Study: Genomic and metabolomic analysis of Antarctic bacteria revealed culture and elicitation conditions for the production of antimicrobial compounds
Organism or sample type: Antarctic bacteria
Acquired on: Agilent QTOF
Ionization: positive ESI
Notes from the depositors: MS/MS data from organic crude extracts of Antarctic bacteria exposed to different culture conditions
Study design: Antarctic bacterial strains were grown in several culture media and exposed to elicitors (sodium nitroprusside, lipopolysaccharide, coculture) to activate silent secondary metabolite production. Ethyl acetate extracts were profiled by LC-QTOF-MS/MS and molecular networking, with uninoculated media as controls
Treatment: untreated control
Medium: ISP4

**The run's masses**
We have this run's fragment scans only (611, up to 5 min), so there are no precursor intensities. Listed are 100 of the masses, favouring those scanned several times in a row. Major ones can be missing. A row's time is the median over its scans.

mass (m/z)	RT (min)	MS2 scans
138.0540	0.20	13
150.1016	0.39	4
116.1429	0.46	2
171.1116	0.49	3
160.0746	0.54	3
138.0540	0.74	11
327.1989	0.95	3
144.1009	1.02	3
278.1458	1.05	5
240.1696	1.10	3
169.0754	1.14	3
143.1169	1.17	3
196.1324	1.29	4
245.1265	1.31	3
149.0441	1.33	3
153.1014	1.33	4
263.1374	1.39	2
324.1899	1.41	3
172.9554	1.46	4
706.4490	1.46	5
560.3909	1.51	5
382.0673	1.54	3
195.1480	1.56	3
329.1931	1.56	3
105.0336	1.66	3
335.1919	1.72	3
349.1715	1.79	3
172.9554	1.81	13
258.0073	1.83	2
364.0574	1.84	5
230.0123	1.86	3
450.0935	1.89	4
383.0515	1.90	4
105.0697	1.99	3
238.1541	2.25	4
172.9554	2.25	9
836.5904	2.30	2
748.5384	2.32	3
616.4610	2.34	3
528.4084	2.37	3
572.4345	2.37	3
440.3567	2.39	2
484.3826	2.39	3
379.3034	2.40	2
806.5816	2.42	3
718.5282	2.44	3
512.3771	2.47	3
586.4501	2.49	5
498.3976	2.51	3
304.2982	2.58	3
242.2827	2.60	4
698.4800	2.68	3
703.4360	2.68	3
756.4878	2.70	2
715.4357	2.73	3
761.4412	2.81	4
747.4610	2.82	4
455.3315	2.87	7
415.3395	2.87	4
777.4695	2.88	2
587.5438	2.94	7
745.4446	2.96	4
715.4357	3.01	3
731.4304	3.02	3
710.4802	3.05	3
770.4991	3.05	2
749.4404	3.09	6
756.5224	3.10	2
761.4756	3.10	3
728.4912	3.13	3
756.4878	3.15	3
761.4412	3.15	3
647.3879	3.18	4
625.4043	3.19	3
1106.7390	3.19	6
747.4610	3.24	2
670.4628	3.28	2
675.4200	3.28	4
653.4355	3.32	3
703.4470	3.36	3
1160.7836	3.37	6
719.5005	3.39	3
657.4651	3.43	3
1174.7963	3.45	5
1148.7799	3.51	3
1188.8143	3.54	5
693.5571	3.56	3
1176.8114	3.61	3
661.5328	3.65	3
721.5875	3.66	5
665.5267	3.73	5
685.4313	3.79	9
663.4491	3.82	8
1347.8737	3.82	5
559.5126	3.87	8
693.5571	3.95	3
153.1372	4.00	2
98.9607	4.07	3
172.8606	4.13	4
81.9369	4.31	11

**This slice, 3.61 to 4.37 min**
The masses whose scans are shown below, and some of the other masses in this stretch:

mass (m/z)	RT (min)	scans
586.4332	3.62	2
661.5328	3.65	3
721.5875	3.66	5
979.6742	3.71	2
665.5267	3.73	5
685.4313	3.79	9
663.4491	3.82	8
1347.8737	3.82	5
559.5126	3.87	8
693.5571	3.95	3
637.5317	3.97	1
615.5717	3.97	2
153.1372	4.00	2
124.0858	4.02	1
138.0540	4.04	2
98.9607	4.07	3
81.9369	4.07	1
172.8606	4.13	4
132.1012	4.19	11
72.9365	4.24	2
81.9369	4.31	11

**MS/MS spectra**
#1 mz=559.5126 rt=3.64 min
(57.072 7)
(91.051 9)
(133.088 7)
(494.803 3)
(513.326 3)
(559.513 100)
Ion C34H68N2NaO2+, likely [M+Na]+ of C34H68N2O2; structure open. Class: Fatty Acyls. Another ion of the same compound would help confirm this.

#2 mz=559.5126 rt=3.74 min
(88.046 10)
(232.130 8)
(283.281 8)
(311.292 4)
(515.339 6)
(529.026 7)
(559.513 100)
Tentative composition C34H68N2NaO2+. Another ion of the same compound would help confirm this.

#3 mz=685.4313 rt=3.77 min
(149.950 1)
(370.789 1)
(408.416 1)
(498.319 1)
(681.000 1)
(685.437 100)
Composition C42H63NaO4P+; not identified further. Another ion of the same compound would help confirm this.

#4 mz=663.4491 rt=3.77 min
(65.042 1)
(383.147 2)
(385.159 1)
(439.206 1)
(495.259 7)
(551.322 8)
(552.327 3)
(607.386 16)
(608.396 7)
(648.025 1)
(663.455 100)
[M+H]+ of C42H63O4P, probably Tris(2,4-di-tert-butylphenyl)phosphate, CC(C)(C)c1ccc(OP(=O)(Oc2ccc(C(C)(C)C)cc2C(C)(C)C)Oc2ccc(C(C)(C)C)cc2C(C)(C)C)c(C(C)(C)C)c1. Class: Organic phosphoric acids and derivatives.
Fragment ions: 663.455: precursor; 607.386: C38H56O4P+ (C4H8 lost); 551.322: C34H48O4P+ (C8H16 lost); 439.206: C26H32O4P+; 385.159: C22H26O4P+
Ranked candidates for C42H63O4P [M+H]+: 0.87 Tris(2,4-di-tert-butylphenyl)phosphate, CC(C)(C)c1ccc(OP(=O)(Oc2ccc(C(C)(C)C)cc2C(C)(C)C)Oc2ccc(C(C)(C)C)cc2C(C)(C)C)c(C(C)(C)C)c1; 0.13 none of these

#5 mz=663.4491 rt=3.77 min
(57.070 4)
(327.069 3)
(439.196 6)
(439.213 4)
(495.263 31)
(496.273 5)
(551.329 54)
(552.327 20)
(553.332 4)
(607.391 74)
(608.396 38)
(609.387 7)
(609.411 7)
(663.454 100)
Level 3: C42H63O4P | [M+H]+ | Tris(2,4-di-tert-butylphenyl)phosphate or isomer | CC(C)(C)c1ccc(OP(=O)(Oc2ccc(C(C)(C)C)cc2C(C)(C)C)Oc2ccc(C(C)(C)C)cc2C(C)(C)C)c(C(C)(C)C)c1.
Fragment ions: 663.454: precursor; 607.391: C38H56O4P+ (C4H8 lost); 551.329: C34H48O4P+ (C8H16 lost); 495.263: C30H40O4P+ (C12H24 lost)

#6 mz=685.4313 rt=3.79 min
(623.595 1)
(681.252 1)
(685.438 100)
Comes out with scan 4, and together they fit one molecule, C42H63O4P, as [M+H]+ there and [M+Na]+ here. So this ion is probably C42H63NaO4P+.

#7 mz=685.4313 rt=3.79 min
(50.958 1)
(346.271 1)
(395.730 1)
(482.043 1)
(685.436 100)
Appears at about the same time as scan 4, and the two masses fit one molecule, C42H63O4P, as [M+H]+ there and [M+Na]+ here. So this ion is probably C42H63NaO4P+.

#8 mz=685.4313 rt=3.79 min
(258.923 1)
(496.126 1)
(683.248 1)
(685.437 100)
Elutes with scan 4, and the two masses fit one molecule, C42H63O4P, as [M+H]+ there and [M+Na]+ here. The ion is then C42H63NaO4P+.

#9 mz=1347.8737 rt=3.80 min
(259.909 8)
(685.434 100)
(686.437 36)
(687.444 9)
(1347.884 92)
Appears at about the same time as scan 4, and the two masses fit one molecule, C42H63O4P, as [M+H]+ there and [2M+Na]+ here. That would make the ion C84H126NaO8P2+.

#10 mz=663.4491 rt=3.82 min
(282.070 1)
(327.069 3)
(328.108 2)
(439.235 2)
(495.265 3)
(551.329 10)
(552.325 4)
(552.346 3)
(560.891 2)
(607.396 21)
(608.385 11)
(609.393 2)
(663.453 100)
Composition C42H64O4P+; not identified further. A better scan would help confirm this.

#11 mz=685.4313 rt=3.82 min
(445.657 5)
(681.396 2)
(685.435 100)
Elutes with scan 4, and the two masses fit one molecule, C42H63O4P, as [M+H]+ there and [M+Na]+ here. So this ion is probably C42H63NaO4P+.

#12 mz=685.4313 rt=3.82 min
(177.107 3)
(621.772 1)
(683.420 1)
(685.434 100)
Comes out with scan 4, and the two masses fit one molecule, C42H63O4P, as [M+H]+ there and [M+Na]+ here. So this ion is probably C42H63NaO4P+.

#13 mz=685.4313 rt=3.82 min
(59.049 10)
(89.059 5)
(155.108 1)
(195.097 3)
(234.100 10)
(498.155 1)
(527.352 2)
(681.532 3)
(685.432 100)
Appears at about the same time as scan 4, and the two masses fit one molecule, C42H63O4P, as [M+H]+ there and [M+Na]+ here. The ion is then C42H63NaO4P+.
Fragment ions: 685.432: precursor; 59.049: C3H7O+

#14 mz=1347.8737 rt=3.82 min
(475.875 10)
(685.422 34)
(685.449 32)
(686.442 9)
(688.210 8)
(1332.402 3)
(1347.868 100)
Elutes with scan 4, and together they fit one molecule, C42H63O4P, as [M+H]+ there and [2M+Na]+ here. That would make the ion C84H126NaO8P2+.

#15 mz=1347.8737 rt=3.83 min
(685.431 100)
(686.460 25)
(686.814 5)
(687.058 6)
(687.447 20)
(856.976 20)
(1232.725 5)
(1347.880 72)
Elutes with scan 4, and together they fit one molecule, C42H63O4P, as [M+H]+ there and [2M+Na]+ here. The ion is then C84H126NaO8P2+.

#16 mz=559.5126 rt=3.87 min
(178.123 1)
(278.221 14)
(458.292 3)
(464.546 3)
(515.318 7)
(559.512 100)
Ion C34H68N2NaO2+, likely [M+Na]+ of C34H68N2O2; structure open. Another ion of the same compound would help confirm this.
Fragment ions: 559.512: precursor; 178.123: C11H16NO+

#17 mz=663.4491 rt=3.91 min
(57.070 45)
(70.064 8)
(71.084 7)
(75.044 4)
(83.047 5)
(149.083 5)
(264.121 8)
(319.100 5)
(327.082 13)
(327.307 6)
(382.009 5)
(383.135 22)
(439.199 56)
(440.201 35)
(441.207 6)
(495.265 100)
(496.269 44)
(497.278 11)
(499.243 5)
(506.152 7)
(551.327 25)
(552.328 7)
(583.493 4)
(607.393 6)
C42H63O4P, [M+H]+: Tris(2,4-di-tert-butylphenyl)phosphate or an isomer (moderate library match). CC(C)(C)c1ccc(OP(=O)(Oc2ccc(C(C)(C)C)cc2C(C)(C)C)Oc2ccc(C(C)(C)C)cc2C(C)(C)C)c(C(C)(C)C)c1.
Fragment ions: 607.393: C38H56O4P+ (C4H8 lost); 551.327: C34H48O4P+ (C8H16 lost); 497.278: C30H42O4P+ (C12H22 lost); 495.265: C30H40O4P+ (C12H24 lost); 439.199: C26H32O4P+

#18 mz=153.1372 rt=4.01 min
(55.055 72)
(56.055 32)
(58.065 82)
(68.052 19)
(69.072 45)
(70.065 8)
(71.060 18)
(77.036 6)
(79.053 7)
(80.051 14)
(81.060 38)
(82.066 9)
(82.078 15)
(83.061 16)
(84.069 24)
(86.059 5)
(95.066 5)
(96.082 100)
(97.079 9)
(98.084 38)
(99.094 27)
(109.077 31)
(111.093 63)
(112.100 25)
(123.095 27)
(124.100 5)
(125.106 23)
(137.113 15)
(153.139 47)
Tentative: 1,8-Diazabicyclo[5.4.0]undec-7-ene (C9H16N2, [M+H]+), C1CCC2=NCCCN2CC1, or a close isomer.
Fragment ions: 153.139: precursor; 125.106: C7H13N2+ (C2H4 lost); 111.093: C6H11N2+ (C3H6 lost); 109.077: C6H9N2+ (C3H8 lost); 96.082: C6H10N+ (C3H7N lost); 83.061: C4H7N2+ (C5H10 lost); 79.053: C6H7+ (C3H10N2 lost); 55.055: C4H7+ (C5H10N2 lost)

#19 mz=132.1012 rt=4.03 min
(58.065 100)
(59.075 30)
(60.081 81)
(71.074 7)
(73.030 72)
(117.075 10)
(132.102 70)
Composition C6H14NO2+; not identified further.
Fragment ions: 132.102: precursor; 60.081: C3H10N+ (C3H4O2 lost); 58.065: C3H8N+ (C3H6O2 lost)
Ranked candidates for C6H13NO2 [M+H]+: 0.53 Beta-alanine betaine, C[N+](C)(C)CCC(=O)[O-]; 0.47 none of these

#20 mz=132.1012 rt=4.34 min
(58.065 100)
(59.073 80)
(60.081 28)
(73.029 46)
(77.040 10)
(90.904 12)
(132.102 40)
Composition C6H14NO2+; not identified further. Class: Organonitrogen compounds.
Fragment ions: 132.102: precursor; 73.029: C3H5O2+ (C3H9N lost); 60.081: C3H10N+ (C3H4O2 lost); 58.065: C3H8N+ (C3H6O2 lost)
Ranked candidates for C6H13NO2 [M+H]+: 0.53 Beta-alanine betaine, C[N+](C)(C)CCC(=O)[O-]; 0.47 none of these

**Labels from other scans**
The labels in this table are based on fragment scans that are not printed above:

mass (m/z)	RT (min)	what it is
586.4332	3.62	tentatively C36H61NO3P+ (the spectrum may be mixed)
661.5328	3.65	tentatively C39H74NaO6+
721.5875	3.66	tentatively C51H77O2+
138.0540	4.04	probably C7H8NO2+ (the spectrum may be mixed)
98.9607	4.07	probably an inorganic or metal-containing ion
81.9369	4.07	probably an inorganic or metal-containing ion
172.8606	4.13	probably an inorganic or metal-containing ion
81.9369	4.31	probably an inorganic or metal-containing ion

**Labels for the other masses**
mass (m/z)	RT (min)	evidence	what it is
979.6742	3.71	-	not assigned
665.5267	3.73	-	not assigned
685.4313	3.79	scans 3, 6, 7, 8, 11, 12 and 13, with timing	probably [M+Na]+ of the molecule that gives 663.4491 (likely Tris(2,4-di-tert-butylphenyl)phosphate), usually a lab contaminant
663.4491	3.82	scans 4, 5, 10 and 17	likely Tris(2,4-di-tert-butylphenyl)phosphate, C42H63O4P [M+H]+, usually a lab contaminant
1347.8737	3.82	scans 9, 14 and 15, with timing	probably [2M+Na]+ of the molecule that gives 663.4491 (likely Tris(2,4-di-tert-butylphenyl)phosphate), usually a lab contaminant
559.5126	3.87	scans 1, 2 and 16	probably C34H68N2O2 [M+Na]+
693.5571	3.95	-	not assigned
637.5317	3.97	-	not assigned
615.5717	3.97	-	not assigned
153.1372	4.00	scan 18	tentatively 1,8-Diazabicyclo[5.4.0]undec-7-ene or an isomer, C9H16N2 [M+H]+, usually a lab contaminant
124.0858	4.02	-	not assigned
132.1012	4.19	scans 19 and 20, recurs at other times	C6H14NO2+ (perhaps background, or a peak's tail)
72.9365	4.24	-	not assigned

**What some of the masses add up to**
- At 3.82 min, 3 masses probably come from one molecule, likely Tris(2,4-di-tert-butylphenyl)phosphate (C42H63O4P), usually a lab contaminant: 663.4491 [M+H]+, 685.4313 [M+Na]+ and 1347.8737 [2M+Na]+.